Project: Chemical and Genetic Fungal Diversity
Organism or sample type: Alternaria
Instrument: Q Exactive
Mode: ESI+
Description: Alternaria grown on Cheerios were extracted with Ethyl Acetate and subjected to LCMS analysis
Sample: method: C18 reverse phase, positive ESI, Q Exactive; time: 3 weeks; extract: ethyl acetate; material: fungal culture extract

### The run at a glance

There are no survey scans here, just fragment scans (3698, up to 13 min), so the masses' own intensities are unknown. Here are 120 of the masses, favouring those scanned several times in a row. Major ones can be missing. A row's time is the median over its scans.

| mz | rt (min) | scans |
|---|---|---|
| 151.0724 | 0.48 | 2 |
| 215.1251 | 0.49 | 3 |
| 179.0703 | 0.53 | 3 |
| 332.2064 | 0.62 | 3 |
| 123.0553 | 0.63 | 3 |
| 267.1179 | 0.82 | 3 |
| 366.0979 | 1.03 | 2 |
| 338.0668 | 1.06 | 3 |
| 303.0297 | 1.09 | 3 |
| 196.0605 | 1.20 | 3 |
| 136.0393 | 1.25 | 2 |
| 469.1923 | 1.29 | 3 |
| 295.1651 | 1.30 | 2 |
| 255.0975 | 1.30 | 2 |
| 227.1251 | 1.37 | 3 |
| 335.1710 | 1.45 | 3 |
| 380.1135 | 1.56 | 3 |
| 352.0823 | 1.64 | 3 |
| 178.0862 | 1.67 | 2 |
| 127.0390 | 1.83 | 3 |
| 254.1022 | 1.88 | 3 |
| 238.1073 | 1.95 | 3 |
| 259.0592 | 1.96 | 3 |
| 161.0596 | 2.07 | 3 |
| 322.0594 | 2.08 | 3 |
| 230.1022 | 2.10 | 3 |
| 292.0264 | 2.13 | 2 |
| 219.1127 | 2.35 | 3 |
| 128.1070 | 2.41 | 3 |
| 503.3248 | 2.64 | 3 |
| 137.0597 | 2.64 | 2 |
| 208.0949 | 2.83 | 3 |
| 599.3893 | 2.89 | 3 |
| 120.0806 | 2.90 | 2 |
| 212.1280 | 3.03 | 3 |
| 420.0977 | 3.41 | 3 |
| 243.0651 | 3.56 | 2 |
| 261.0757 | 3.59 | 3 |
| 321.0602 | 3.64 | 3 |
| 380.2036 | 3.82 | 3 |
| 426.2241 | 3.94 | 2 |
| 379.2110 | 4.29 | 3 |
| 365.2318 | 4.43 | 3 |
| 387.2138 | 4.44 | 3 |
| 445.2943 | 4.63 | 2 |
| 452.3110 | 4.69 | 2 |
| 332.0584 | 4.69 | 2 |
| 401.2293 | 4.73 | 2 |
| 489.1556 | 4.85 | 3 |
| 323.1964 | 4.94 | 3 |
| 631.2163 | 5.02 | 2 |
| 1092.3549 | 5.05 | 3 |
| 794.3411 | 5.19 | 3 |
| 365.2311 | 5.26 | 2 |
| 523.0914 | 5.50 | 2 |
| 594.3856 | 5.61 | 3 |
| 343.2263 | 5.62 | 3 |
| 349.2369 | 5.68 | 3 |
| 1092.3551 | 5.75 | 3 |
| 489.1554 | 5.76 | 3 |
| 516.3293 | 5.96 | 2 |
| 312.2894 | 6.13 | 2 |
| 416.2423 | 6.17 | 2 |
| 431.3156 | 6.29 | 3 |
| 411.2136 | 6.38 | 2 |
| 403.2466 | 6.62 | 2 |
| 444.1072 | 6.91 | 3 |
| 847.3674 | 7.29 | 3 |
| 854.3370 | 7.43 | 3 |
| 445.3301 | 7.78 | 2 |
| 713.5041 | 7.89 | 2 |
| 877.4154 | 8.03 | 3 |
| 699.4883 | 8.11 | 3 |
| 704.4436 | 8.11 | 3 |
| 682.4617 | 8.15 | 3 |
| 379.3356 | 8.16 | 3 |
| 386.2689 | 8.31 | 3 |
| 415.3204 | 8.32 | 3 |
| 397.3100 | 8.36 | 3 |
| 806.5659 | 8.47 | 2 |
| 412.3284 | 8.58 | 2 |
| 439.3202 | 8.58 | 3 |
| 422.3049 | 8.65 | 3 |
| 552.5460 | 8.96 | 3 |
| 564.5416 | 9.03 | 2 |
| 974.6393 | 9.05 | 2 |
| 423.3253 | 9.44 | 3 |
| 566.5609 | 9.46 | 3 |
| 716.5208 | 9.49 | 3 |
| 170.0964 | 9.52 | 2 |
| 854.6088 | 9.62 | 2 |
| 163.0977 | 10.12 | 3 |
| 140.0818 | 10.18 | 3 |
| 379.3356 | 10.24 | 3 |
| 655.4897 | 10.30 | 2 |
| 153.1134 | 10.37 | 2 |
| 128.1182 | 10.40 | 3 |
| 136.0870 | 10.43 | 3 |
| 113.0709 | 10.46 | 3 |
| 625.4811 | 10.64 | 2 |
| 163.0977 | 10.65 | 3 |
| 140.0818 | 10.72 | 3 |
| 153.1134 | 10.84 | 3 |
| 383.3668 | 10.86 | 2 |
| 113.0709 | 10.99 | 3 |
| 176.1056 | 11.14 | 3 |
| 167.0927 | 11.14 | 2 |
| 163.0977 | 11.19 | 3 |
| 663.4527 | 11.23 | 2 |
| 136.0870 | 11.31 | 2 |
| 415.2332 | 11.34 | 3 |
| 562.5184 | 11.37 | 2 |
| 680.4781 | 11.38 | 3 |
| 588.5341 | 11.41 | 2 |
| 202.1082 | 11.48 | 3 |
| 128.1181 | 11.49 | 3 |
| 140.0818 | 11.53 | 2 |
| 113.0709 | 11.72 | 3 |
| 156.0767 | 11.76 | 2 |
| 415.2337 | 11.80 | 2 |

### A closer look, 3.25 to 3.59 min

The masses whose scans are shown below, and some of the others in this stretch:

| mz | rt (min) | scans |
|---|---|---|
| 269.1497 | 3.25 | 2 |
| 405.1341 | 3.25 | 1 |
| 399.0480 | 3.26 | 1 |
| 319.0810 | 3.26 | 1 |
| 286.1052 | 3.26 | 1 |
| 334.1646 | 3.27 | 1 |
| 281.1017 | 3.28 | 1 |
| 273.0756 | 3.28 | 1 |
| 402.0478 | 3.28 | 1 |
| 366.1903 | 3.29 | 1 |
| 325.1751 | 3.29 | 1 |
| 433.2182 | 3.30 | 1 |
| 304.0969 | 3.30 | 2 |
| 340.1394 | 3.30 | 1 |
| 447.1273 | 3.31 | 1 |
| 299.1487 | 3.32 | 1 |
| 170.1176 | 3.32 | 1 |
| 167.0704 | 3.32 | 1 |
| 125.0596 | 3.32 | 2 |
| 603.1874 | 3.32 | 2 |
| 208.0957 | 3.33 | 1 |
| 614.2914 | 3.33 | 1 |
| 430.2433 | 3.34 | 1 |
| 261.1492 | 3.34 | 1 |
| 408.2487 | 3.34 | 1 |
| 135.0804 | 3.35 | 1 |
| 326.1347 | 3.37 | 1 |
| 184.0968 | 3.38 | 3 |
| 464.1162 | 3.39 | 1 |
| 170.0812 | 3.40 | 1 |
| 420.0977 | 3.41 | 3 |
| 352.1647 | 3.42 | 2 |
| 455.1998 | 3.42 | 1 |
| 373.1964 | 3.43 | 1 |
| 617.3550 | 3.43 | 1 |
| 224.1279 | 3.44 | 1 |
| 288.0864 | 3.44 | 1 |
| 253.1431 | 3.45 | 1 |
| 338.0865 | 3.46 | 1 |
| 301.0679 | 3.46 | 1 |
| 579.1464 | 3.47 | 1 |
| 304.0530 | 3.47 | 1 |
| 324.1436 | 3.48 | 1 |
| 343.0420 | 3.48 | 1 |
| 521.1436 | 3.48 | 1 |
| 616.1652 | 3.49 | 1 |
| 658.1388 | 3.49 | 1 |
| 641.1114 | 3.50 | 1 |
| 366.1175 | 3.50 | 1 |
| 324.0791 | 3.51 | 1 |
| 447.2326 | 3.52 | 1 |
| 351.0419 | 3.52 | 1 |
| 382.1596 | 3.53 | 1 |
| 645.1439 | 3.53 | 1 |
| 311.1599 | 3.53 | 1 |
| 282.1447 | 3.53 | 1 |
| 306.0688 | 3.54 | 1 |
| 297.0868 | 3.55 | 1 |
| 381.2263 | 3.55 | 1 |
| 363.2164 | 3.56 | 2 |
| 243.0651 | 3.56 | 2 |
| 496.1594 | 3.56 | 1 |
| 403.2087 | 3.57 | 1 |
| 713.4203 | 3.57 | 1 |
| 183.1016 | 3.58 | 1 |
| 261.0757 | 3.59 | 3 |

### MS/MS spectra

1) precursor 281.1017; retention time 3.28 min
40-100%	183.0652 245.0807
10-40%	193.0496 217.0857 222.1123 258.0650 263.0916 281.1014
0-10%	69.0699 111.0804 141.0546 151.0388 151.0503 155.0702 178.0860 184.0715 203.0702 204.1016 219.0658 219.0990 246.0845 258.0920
C14H17O6+; most likely C14H16O6 as [M+H]+. No structure assigned.
Peak formulas, by exact mass:
281.1014: C14H17O6+ (precursor)
263.0916: C14H15O5+ (H2O lost)
245.0807: C14H13O4+ (2 H2O lost)
219.0658: C12H11O4+ (C2H6O2 lost)
217.0857: C13H13O3+ (CH2O2 + H2O lost)
203.0702: C12H11O3+ (C2H6O3 lost)
193.0496: C10H9O4+ (C4H8O2 lost)
183.0652: C9H11O4+ (C5H6O2 lost)
155.0702: C8H11O3+ (C6H6O3 lost)
151.0388: C8H7O3+ (C6H10O3 lost)
141.0546: C7H9O3+ (C7H8O3 lost)
111.0804: C7H11O+ (C7H6O5 lost)
69.0699: C5H9+

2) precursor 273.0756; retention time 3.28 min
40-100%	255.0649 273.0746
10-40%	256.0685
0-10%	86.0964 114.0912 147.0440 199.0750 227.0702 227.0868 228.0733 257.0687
C15H13O5+; most likely C15H12O5 as [M+H]+. No structure assigned.
Peak formulas, by exact mass:
273.0746: C15H13O5+ (precursor)
255.0649: C15H11O4+ (H2O lost)
227.0702: C14H11O3+ (CH2O2 lost)
199.0750: C13H11O2+ (C2H2O3 lost)
147.0440: C9H7O2+ (C6H6O3 lost)

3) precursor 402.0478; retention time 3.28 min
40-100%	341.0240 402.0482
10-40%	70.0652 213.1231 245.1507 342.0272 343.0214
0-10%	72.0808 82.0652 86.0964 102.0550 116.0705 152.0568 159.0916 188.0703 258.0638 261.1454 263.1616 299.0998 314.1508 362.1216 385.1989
Fragments with one fitting formula: 102.0550 C4H8NO2+, 86.0964 C5H12N+, 82.0652 C5H8N+, 72.0808 C4H10N+, 70.0652 C4H8N+.

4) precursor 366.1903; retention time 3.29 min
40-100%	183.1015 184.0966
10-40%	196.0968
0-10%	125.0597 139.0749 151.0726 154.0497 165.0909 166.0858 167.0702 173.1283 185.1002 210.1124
Tentative composition C19H28NO6+. A better scan would help confirm this.
Peak formulas, by exact mass:
196.0968: C10H14NO3+ (C9H14O3 lost)
184.0966: C9H14NO3+ (C10H14O3 lost)
183.1015: C10H15O3+ (C9H13NO3 lost)
167.0702: C9H11O3+ (C10H17NO3 lost)
165.0909: C10H13O2+
154.0497: C7H8NO3+
139.0749: C8H11O2+
125.0597: C7H9O2+

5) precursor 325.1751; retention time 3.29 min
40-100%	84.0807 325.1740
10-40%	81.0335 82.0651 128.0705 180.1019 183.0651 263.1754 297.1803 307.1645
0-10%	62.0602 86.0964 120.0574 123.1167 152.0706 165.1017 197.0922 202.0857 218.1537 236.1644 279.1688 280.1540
C16H25N2O5+; most likely C16H24N2O5 as [M+H]+. No structure assigned.
Peak formulas, by exact mass:
325.1740: C16H25N2O5+ (precursor)
307.1645: C16H23N2O4+ (H2O lost)
297.1803: C15H25N2O4+ (CO lost)
280.1540: C15H22NO4+ (CH3NO lost)
263.1754: C15H23N2O2+ (CH2O3 lost)
236.1644: C14H22NO2+ (C2H3NO3 lost)
218.1537: C14H20NO+ (C2H5NO4 lost)
197.0922: C9H13N2O3+ (C7H12O2 lost)
183.0651: C9H11O4+ (C7H14N2O lost)
180.1019: C10H14NO2+ (C6H11NO3 lost)
165.1017: C9H13N2O+ (C7H12O4 lost)
152.0706: C8H10NO2+ (C8H15NO3 lost)
128.0705: C6H10NO2+ (C10H15NO3 lost)
123.1167: C9H15+
120.0574: C8H8O+•
86.0964: C5H12N+
84.0807: C5H10N+
82.0651: C5H8N+
81.0335: C5H5O+
62.0602: C2H8NO+

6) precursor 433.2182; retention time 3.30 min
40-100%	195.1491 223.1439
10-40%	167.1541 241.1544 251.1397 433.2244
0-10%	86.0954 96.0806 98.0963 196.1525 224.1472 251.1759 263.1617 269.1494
Tentative composition C22H34NaO7+. A better scan would help confirm this.

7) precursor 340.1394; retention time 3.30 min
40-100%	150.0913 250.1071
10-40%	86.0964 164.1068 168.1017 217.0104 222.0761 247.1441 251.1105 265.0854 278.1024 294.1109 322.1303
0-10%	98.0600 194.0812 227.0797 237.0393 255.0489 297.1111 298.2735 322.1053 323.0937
Tentative composition C16H22NO7+. A better scan would help confirm this.
Peak formulas, by exact mass:
278.1024: C14H16NO5+ (C2H6O2 lost)
255.0489: C11H11O7+ (C5H11N lost)
250.1071: C13H16NO4+ (C3H6O3 lost)
237.0393: C11H9O6+ (C5H13NO lost)
222.0761: C11H12NO4+ (C5H10O3 lost)
194.0812: C10H12NO3+ (C6H10O4 lost)
168.1017: C9H14NO2+ (C7H8O5 lost)
164.1068: C10H14NO+ (C6H8O6 lost)
150.0913: C9H12NO+ (C7H10O6 lost)
98.0600: C5H8NO+
86.0964: C5H12N+

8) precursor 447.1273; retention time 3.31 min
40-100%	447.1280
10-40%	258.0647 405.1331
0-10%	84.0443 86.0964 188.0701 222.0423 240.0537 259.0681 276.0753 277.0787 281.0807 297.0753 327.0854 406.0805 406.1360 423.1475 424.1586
Tentative composition C21H20N4NaO6+. This ion alone may not settle the call.
Peak formulas, by exact mass:
447.1280: C21H20N4NaO6+ (precursor)
281.0807: C17H13O4+ (C4H7N4NaO2 lost)
276.0753: C16H13NaO3+•
258.0647: C16H11NaO2+•
86.0964: C5H12N+

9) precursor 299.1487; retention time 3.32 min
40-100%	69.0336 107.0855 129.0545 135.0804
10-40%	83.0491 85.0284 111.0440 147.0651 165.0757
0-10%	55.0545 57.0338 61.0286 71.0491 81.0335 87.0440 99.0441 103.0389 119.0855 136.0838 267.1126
C15H23O6+; most likely C15H22O6 as [M+H]+. No structure assigned.
Peak formulas, by exact mass:
165.0757: C6H13O5+ (C9H10O lost)
147.0651: C6H11O4+ (C9H12O2 lost)
135.0804: C9H11O+ (C6H12O5 lost)
129.0545: C6H9O3+ (C9H14O3 lost)
119.0855: C9H11+ (C6H12O6 lost)
111.0440: C6H7O2+ (C9H16O4 lost)
107.0855: C8H11+ (C7H12O6 lost)
103.0389: C4H7O3+ (C11H16O3 lost)
99.0441: C5H7O2+
87.0440: C4H7O2+
85.0284: C4H5O2+
83.0491: C5H7O+
71.0491: C4H7O+
69.0336: C4H5O+
61.0286: C2H5O2+
57.0338: C3H5O+
55.0545: C4H7+
Structure candidates for C15H22O6 [M+H]+, most likely first:
Cc1ccc(C2OCC(O)C(C(O)C(O)CO)O2)cc1C (14%)
Cc1ccc(C2OC(CO)C(O)C(C(O)CO)O2)cc1C (11%)
Cc1ccc(C2OCC(O)C(C(O)C(O)CO)O2)c(C)c1 (5%)
other (70%)

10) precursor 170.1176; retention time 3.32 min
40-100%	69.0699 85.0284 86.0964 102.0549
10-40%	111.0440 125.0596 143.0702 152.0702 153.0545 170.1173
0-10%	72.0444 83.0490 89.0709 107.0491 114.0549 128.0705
Ion formula C9H16NO2+; adduct and structure open.
Peak formulas, by exact mass:
170.1173: C9H16NO2+ (precursor)
128.0705: C6H10NO2+ (C3H6 lost)
125.0596: C7H9O2+ (C2H7N lost)
111.0440: C6H7O2+ (C3H9N lost)
102.0549: C4H8NO2+ (C5H8 lost)
86.0964: C5H12N+ (C4H4O2 lost)
85.0284: C4H5O2+ (C5H11N lost)
69.0699: C5H9+ (C4H7NO2 lost)

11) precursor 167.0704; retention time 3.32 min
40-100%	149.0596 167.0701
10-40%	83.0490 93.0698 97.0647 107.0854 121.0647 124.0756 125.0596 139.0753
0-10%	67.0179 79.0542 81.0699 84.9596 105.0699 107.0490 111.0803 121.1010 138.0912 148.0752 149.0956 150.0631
Ion formula C9H11O3+; adduct and structure open.
Peak formulas, by exact mass:
167.0701: C9H11O3+ (precursor)
149.0596: C9H9O2+ (H2O lost)
139.0753: C8H11O2+ (CO lost)
125.0596: C7H9O2+ (C2H2O lost)
121.0647: C8H9O+ (CH2O2 lost)
111.0803: C7H11O+ (C2O2 lost)
107.0490: C7H7O+ (C2H4O2 lost)
105.0699: C8H9+ (CH2O3 lost)
97.0647: C6H9O+ (C3H2O2 lost)
93.0698: C7H9+ (C2H2O3 lost)
83.0490: C5H7O+ (C4H4O2 lost)
79.0542: C6H7+ (C3H4O3 lost)

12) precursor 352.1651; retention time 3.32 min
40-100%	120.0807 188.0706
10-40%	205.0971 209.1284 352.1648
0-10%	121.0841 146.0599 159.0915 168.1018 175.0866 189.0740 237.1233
Neutral formula C20H21N3O3 ([M+H]+); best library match H-phe-trp-oh, SMILES O=C(O)C(Cc1c[nH]c2ccccc12)NC(=O)C(N)Cc1ccccc1.
Peak formulas, by exact mass:
352.1648: C20H22N3O3+ (precursor)
205.0971: C11H13N2O2+ (*NC(Cc1c[nH]c2ccccc12)C(=O)O)
188.0706: C11H10NO2+ (*C(Cc1c[nH]c2ccccc12)C(=O)O)
175.0866: C10H11N2O+ (C10H11NO2 lost)
159.0915: C10H11N2+ tryptophan immonium
146.0599: C9H8NO+
120.0807: C8H10N+ phenylalanine immonium

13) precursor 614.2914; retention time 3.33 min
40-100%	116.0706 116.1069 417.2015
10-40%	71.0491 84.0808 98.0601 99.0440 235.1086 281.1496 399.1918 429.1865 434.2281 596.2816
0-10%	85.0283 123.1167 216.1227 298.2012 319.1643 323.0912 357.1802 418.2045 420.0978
Candidate ion formulas, none certain: C28H44N3O12+ 0.76. Top candidate: [M+H]+ of C28H43N3O12. Assuming C28H44N3O12+: fragment formulas: 596.2816 C28H42N3O11+, 434.2281 C22H32N3O6+, 429.1865 C19H29N2O9+, 417.2015 C22H29N2O6+, 357.1802 C20H25N2O4+, 323.0912 C19H15O5+, 319.1643 C17H23N2O4+, 298.2012 C16H28NO4+, 281.1496 C14H21N2O4+, 216.1227 C10H18NO4+, 123.1167 C9H15+, 116.1069 C6H14NO+, 116.0706 C5H10NO2+, 99.0440 C5H7O2+, 98.0601 C5H8NO+, 85.0283 C4H5O2+, 84.0808 C5H10N+, 71.0491 C4H7O+. Precursor loses H2O to 596.2816, C6H12O6 to 434.2281.

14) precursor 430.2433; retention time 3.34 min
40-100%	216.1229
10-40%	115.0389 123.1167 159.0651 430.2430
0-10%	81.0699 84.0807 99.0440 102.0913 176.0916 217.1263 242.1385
[M+H]+ of C21H35NO8, probably COC(=O)CCC(=O)OCCN1C(C)(C)CC(OC(=O)CCC(=O)OC)CC1(C)C. Class: Carboxylic acids and derivatives.
Peak formulas, by exact mass:
430.2430: C21H36NO8+ (precursor)
242.1385: C12H20NO4+ (C9H16O4 lost)
216.1229: C10H18NO4+
176.0916: C7H14NO4+
159.0651: C7H11O4+ (*CCOC(=O)CCC(=O)OC)
123.1167: C9H15+
115.0389: C5H7O3+ (*C(=O)CCC(=O)OC)
102.0913: C5H12NO+
84.0807: C5H10N+ tetrahydropyridinium (piperidine type)
81.0699: C6H9+
Structure candidates for C21H35NO8 [M+H]+, most likely first:
COC(=O)CCC(=O)OCCN1C(C)(C)CC(OC(=O)CCC(=O)OC)CC1(C)C (78%)
other (22%)

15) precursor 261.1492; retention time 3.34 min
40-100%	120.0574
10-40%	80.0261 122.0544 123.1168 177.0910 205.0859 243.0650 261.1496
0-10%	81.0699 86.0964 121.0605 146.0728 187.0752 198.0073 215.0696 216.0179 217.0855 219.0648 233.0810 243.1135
Tentative composition C16H21O3+. A better scan would help confirm this.
Peak formulas, by exact mass:
261.1496: C16H21O3+ (precursor)
217.0855: C13H13O3+ (C3H8 lost)
205.0859: C12H13O3+ (C4H8 lost)
187.0752: C12H11O2+ (C4H10O lost)
177.0910: C11H13O2+ (C5H8O lost)
123.1168: C9H15+ (C7H6O3 lost)
120.0574: C8H8O+•
81.0699: C6H9+ (C10H12O3 lost)
80.0261: C5H4O+•

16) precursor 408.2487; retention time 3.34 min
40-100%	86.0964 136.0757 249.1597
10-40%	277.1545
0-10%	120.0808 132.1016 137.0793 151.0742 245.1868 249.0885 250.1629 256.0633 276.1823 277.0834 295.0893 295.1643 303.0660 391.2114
[M+H]+ of C21H33N3O5; a weak lead is Tyr-Leu-Ile, CCC(C)C(NC(=O)C(CC(C)C)NC(=O)C(N)Cc1ccc(O)cc1)C(=O)O or something close to it.
Peak formulas, by exact mass:
295.1643: C15H23N2O4+ (C6H11NO lost)
277.1545: C15H21N2O3+ (C6H13NO2 lost)
249.1597: C14H21N2O2+ (C7H13NO3 lost)
136.0757: C8H10NO+
120.0808: C8H10N+
86.0964: C5H12N+
Structure candidates for C21H33N3O5 [M+H]+, most likely first:
Tyr-Leu-Leu, CC(C)CC(NC(=O)C(CC(C)C)NC(=O)C(N)Cc1ccc(O)cc1)C(=O)O (4%)
Tyr-Leu-Ile, CCC(C)C(NC(=O)C(CC(C)C)NC(=O)C(N)Cc1ccc(O)cc1)C(=O)O (4%)
Neurotensin 11-13, CCC(C)C(NC(=O)C(N)Cc1ccc(O)cc1)C(=O)NC(CC(C)C)C(=O)O (3%)
Leu-Tyr-Ile, CCC(C)C(NC(=O)C(Cc1ccc(O)cc1)NC(=O)C(N)CC(C)C)C(=O)O (3%)
other (86%)

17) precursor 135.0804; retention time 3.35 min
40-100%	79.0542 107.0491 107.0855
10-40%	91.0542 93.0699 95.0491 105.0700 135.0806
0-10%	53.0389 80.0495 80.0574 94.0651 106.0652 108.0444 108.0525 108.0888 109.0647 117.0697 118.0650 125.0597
Ion formula C9H11O+; adduct and structure open.
Peak formulas, by exact mass:
135.0806: C9H11O+ (precursor)
117.0697: C9H9+ (H2O lost)
109.0647: C7H9O+ (C2H2 lost)
107.0855: C8H11+ (CO lost)
107.0491: C7H7O+ (C2H4 lost)
105.0700: C8H9+ (CH2O lost)
95.0491: C6H7O+ (C3H4 lost)
93.0699: C7H9+ (C2H2O lost)
91.0542: C7H7+ (C2H4O lost)
79.0542: C6H7+ (C3H4O lost)
53.0389: C4H5+ (C5H6O lost)

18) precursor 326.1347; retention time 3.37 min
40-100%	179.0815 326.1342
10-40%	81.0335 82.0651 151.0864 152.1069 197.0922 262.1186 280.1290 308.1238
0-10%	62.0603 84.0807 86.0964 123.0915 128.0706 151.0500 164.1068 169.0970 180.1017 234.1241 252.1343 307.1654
C14H20N3O6+; most likely C14H19N3O6 as [M+H]+. No structure assigned.
Peak formulas, by exact mass:
326.1342: C14H20N3O6+ (precursor)
308.1238: C14H18N3O5+ (H2O lost)
280.1290: C13H18N3O4+ (CH2O2 lost)
262.1186: C13H16N3O3+ (CH2O2 + H2O lost)
252.1343: C12H18N3O3+ (C2H2O3 lost)
234.1241: C12H16N3O2+ (C2H4O4 lost)
197.0922: C9H13N2O3+ (C5H7NO3 lost)
180.1017: C10H14NO2+ (C4H6N2O4 lost)
179.0815: C9H11N2O2+ (C5H9NO4 lost)
169.0970: C8H13N2O2+ (C6H7NO4 lost)
164.1068: C10H14NO+ (C4H6N2O5 lost)
152.1069: C9H14NO+ (C5H6N2O5 lost)
151.0864: C8H11N2O+ (C6H9NO5 lost)
151.0500: C7H7N2O2+ (C7H13NO4 lost)
128.0706: C6H10NO2+ (C8H10N2O4 lost)
123.0915: C7H11N2+
86.0964: C5H12N+
84.0807: C5H10N+
82.0651: C5H8N+
81.0335: C5H5O+
62.0603: C2H8NO+

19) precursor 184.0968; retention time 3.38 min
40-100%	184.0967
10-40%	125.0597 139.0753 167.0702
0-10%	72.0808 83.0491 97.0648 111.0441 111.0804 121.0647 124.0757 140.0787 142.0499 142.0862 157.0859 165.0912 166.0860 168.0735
Ion formula C9H14NO3+; adduct and structure open.
Peak formulas, by exact mass:
184.0967: C9H14NO3+ (precursor)
167.0702: C9H11O3+ (NH3 lost)
166.0860: C9H12NO2+ (H2O lost)
157.0859: C8H13O3+ (HCN lost)
142.0862: C7H12NO2+ (C2H2O lost)
142.0499: C6H8NO3+ (C3H6 lost)
139.0753: C8H11O2+ (CH3NO lost)
125.0597: C7H9O2+ (C2H5NO lost)
124.0757: C7H10NO+ (C2H4O2 lost)
121.0647: C8H9O+ (CH5NO2 lost)
111.0804: C7H11O+ (C2H3NO2 lost)
97.0648: C6H9O+ (C3H5NO2 lost)
72.0808: C4H10N+ (C5H4O3 lost)

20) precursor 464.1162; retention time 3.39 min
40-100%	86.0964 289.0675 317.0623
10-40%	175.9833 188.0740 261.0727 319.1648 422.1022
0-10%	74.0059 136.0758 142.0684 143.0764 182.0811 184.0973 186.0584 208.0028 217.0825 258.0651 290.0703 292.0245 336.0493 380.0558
Fragments with one fitting formula: 136.0758 C8H10NO+, 86.0964 C5H12N+. Commonly read as 86.0964 (leucine or isoleucine immonium), though other structures fit.

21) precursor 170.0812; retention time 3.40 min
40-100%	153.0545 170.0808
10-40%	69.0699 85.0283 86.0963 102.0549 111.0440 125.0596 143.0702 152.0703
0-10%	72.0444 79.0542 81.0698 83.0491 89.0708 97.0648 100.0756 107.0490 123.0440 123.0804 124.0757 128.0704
Ion formula C8H12NO3+; adduct and structure open.
Peak formulas, by exact mass:
170.0808: C8H12NO3+ (precursor)
153.0545: C8H9O3+ (NH3 lost)
152.0703: C8H10NO2+ (H2O lost)
143.0702: C7H11O3+ (HCN lost)
128.0704: C6H10NO2+ (C2H2O lost)
125.0596: C7H9O2+ (CH3NO lost)
124.0757: C7H10NO+ (CH2O2 lost)
123.0440: C7H7O2+ (CH5NO lost)
111.0440: C6H7O2+ (C2H5NO lost)
107.0490: C7H7O+ (CH5NO2 lost)
102.0549: C4H8NO2+ (C4H4O lost)
100.0756: C5H10NO+ (C3H2O2 lost)
97.0648: C6H9O+ (C2H3NO2 lost)
86.0963: C5H12N+ (C3O3 lost)
85.0283: C4H5O2+ (C4H7NO lost)
83.0491: C5H7O+ (C3H5NO2 lost)
81.0698: C6H9+ (C2H3NO3 lost)
79.0542: C6H7+ (C2H5NO3 lost)
72.0444: C3H6NO+ (C5H6O2 lost)
69.0699: C5H9+ (C3H3NO3 lost)

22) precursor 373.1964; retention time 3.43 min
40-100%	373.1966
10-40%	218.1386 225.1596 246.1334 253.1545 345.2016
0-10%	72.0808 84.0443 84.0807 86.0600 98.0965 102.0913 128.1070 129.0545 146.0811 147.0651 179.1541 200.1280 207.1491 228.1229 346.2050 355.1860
C17H29N2O7+; most likely C17H28N2O7 as [M+H]+. No structure assigned.
Peak formulas, by exact mass:
373.1966: C17H29N2O7+ (precursor)
355.1860: C17H27N2O6+ (H2O lost)
345.2016: C16H29N2O6+ (CO lost)
253.1545: C13H21N2O3+ (C4H8O4 lost)
246.1334: C11H20NO5+ (C6H9NO2 lost)
228.1229: C11H18NO4+ (C6H11NO3 lost)
225.1596: C12H21N2O2+ (C5H8O5 lost)
218.1386: C10H20NO4+ (C7H9NO3 lost)
207.1491: C12H19N2O+ (C5H10O6 lost)
200.1280: C10H18NO3+ (C7H11NO4 lost)
179.1541: C11H19N2+ (C6H10O7 lost)
147.0651: C6H11O4+
146.0811: C6H12NO3+
129.0545: C6H9O3+
128.1070: C7H14NO+
102.0913: C5H12NO+
98.0965: C6H12N+
86.0600: C4H8NO+
84.0807: C5H10N+
84.0443: C4H6NO+
72.0808: C4H10N+

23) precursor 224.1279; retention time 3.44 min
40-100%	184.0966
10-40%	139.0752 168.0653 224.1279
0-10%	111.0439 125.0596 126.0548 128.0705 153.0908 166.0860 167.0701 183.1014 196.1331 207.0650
Ion formula C12H18NO3+; adduct and structure open.
Peak formulas, by exact mass:
224.1279: C12H18NO3+ (precursor)
184.0966: C9H14NO3+ (C3H4 lost)
183.1014: C10H15O3+ (C2H3N lost)
168.0653: C8H10NO3+ (C4H8 lost)
167.0701: C9H11O3+ (C3H7N lost)
153.0908: C9H13O2+ (C3H5NO lost)
139.0752: C8H11O2+ (C4H7NO lost)
125.0596: C7H9O2+ (C5H9NO lost)
111.0439: C6H7O2+ (C6H11NO lost)

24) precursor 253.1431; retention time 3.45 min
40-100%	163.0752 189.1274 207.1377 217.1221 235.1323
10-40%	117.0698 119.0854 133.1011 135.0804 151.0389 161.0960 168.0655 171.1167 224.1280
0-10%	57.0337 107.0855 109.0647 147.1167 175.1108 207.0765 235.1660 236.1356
C14H21O4+; most likely C14H20O4 as [M+H]+. No structure assigned.
Peak formulas, by exact mass:
235.1323: C14H19O3+ (H2O lost)
217.1221: C14H17O2+ (2 H2O lost)
207.1377: C13H19O2+ (CH2O2 lost)
189.1274: C13H17O+ (CH2O2 + H2O lost)
175.1108: C12H15O+ (C2H6O3 lost)
171.1167: C13H15+
163.0752: C10H11O2+ (C4H10O2 lost)
161.0960: C11H13O+ (C3H8O3 lost)
151.0389: C8H7O3+ (C6H14O lost)
147.1167: C11H15+ (C3H6O4 lost)
135.0804: C9H11O+ (C5H10O3 lost)
133.1011: C10H13+ (C4H8O4 lost)
119.0854: C9H11+ (C5H10O4 lost)
117.0698: C9H9+ (C5H12O4 lost)
109.0647: C7H9O+ (C7H12O3 lost)
107.0855: C8H11+ (C6H10O4 lost)
57.0337: C3H5O+ (C11H16O3 lost)

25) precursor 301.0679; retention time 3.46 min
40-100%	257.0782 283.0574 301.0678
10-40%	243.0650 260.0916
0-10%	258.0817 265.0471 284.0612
C14H14NaO6+; most likely C14H14O6 as [M+Na]+. No structure assigned.
Peak formulas, by exact mass:
301.0678: C14H14NaO6+ (precursor)
283.0574: C14H12NaO5+ (H2O lost)
257.0782: C13H14NaO4+ (CO2 lost)
243.0650: C14H11O4+
Structure candidates for C14H14O6 [M+Na]+, most likely first:
Alternarienonic acid, COc1cc(O)c(C(=O)O)c(C2=C(C)CC(O)C2=O)c1 (12%)
COc1cc(O)c2c(c1)C(C(=O)O)=C(C)CC(O)C2=O (3%)
other (85%)

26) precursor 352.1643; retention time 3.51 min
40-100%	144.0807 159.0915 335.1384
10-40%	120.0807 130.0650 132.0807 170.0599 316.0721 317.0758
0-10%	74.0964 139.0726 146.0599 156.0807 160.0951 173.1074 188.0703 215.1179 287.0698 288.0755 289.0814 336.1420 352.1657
C20H21N3O3, [M+H]+: Trp-Phe or an isomer (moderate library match). NC(Cc1c[nH]c2ccccc12)C(=O)NC(Cc1ccccc1)C(=O)O.
Peak formulas, by exact mass:
352.1657: C20H22N3O3+ (precursor)
335.1384: C20H19N2O3+ (NH3 lost)
188.0703: C11H10NO2+ (C9H12N2O lost)
170.0599: C11H8NO+ (C9H14N2O2 lost)
159.0915: C10H11N2+ (C10H11NO3 lost)
146.0599: C9H8NO+
144.0807: C10H10N+
132.0807: C9H10N+
130.0650: C9H8N+
120.0807: C8H10N+

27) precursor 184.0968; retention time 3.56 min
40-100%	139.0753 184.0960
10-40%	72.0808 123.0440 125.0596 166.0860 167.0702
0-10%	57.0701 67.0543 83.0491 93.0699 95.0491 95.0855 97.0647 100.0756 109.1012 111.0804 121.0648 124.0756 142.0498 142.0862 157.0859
Ion formula C9H14NO3+; adduct and structure open.
Peak formulas, by exact mass:
184.0960: C9H14NO3+ (precursor)
167.0702: C9H11O3+ (NH3 lost)
166.0860: C9H12NO2+ (H2O lost)
157.0859: C8H13O3+ (HCN lost)
142.0862: C7H12NO2+ (C2H2O lost)
142.0498: C6H8NO3+ (C3H6 lost)
139.0753: C8H11O2+ (CH3NO lost)
125.0596: C7H9O2+ (C2H5NO lost)
124.0756: C7H10NO+ (C2H4O2 lost)
123.0440: C7H7O2+ (C2H7NO lost)
121.0648: C8H9O+ (CH5NO2 lost)
111.0804: C7H11O+ (C2H3NO2 lost)
109.1012: C8H13+ (CHNO3 lost)
100.0756: C5H10NO+ (C4H4O2 lost)
97.0647: C6H9O+ (C3H5NO2 lost)
95.0855: C7H11+ (C2H3NO3 lost)
95.0491: C6H7O+ (C3H7NO2 lost)
93.0699: C7H9+ (C2H5NO3 lost)
83.0491: C5H7O+ (C4H7NO2 lost)
72.0808: C4H10N+ (C5H4O3 lost)
67.0543: C5H7+ (C4H7NO3 lost)
57.0701: C4H9+ (C5H5NO3 lost)

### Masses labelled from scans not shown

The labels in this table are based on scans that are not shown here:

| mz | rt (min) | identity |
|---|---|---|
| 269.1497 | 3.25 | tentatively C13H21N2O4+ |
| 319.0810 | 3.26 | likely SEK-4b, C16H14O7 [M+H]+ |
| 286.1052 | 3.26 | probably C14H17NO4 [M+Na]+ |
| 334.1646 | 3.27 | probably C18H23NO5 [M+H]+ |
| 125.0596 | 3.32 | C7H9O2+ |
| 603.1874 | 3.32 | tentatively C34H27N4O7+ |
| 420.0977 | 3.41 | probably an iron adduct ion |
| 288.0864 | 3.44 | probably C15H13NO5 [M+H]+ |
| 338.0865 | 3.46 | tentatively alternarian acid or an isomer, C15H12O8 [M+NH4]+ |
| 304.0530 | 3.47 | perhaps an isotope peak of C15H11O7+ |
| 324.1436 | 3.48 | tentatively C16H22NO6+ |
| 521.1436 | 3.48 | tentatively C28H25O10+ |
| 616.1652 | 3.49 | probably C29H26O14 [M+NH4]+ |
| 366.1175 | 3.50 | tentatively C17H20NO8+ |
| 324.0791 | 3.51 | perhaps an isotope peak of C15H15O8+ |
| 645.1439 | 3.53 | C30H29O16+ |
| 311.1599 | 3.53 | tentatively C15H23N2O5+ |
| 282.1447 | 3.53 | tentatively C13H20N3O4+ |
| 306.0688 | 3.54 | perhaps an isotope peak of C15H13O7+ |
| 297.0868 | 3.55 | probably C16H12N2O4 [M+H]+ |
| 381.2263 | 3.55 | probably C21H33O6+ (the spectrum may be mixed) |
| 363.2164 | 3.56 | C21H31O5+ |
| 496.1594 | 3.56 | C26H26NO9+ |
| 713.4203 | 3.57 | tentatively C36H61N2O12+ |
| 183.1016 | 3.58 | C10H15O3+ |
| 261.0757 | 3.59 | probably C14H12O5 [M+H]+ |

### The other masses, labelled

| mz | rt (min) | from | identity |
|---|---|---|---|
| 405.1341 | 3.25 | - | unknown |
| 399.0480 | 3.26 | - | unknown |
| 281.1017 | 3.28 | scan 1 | probably C14H16O6 [M+H]+ |
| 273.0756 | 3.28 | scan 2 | probably C15H12O5 [M+H]+ |
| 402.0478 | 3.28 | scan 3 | unknown |
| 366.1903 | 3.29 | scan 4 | tentatively C19H28NO6+ |
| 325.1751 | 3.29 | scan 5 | probably C16H24N2O5 [M+H]+ |
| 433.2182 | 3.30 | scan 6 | tentatively C22H34NaO7+ |
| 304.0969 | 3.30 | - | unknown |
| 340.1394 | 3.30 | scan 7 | tentatively C16H22NO7+ |
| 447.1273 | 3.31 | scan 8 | tentatively C21H20N4NaO6+ |
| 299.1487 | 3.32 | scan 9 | probably C15H22O6 [M+H]+ |
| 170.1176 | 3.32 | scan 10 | C9H16NO2+ |
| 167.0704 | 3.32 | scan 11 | C9H11O3+ |
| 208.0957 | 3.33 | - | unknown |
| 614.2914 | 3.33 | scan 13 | unknown |
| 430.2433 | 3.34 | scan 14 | likely COC(=O)CCC(=O)OCCN1C(C)(C)CC(OC(=O)CCC(=O)OC)CC1(C)C, C21H35NO8 [M+H]+, usually a lab contaminant |
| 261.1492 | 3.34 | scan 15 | tentatively C16H21O3+ |
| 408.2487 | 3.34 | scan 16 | tentatively Tyr-Leu-Ile or an isomer, C21H33N3O5 [M+H]+ |
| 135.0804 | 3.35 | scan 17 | C9H11O+ |
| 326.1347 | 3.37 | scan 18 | probably C14H19N3O6 [M+H]+ |
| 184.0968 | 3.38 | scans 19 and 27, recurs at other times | C9H14NO3+ (perhaps background, or a peak's tail) |
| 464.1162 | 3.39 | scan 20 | unknown |
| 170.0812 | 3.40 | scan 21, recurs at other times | C8H12NO3+ (perhaps background, or a peak's tail) |
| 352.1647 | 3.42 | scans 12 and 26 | putatively H-phe-trp-oh, C20H21N3O3 [M+H]+ |
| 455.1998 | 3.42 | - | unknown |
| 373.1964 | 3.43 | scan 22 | probably C17H28N2O7 [M+H]+ |
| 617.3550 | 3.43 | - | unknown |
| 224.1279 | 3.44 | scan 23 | C12H18NO3+ |
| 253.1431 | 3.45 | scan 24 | probably C14H20O4 [M+H]+ |
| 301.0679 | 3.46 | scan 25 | probably C14H14O6 [M+Na]+ |
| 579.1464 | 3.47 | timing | probably [2M+Na]+ of the molecule that gives 301.0679 (C14H14O6) |
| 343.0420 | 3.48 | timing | probably [M+Na]+ of the molecule that gives 338.0865 (tentatively alternarian acid or an isomer) |
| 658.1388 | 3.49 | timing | probably [2M+NH4]+ of the molecule that gives 338.0865 (tentatively alternarian acid or an isomer) |
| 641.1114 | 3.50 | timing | probably [2M+H]+ of the molecule that gives 338.0865 (tentatively alternarian acid or an isomer) |
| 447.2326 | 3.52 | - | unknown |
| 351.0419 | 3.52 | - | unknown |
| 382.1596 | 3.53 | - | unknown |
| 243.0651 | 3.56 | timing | probably [M+H-H2O]+ of the molecule that gives 261.0757 (C14H12O5) |
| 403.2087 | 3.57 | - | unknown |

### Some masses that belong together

- At 3.46 min, 4 masses probably come from one molecule, tentatively alternarian acid or an isomer (C15H12O8): 338.0865 [M+NH4]+, 343.0420 [M+Na]+, 641.1114 [2M+H]+ and 658.1388 [2M+NH4]+.
- At 3.46 min, 2 masses probably come from one molecule, C14H14O6: 301.0679 [M+Na]+ and 579.1464 [2M+Na]+.
- At 3.59 min, 2 masses probably come from one molecule, C14H12O5: 261.0757 [M+H]+ and 243.0651 [M+H-H2O]+.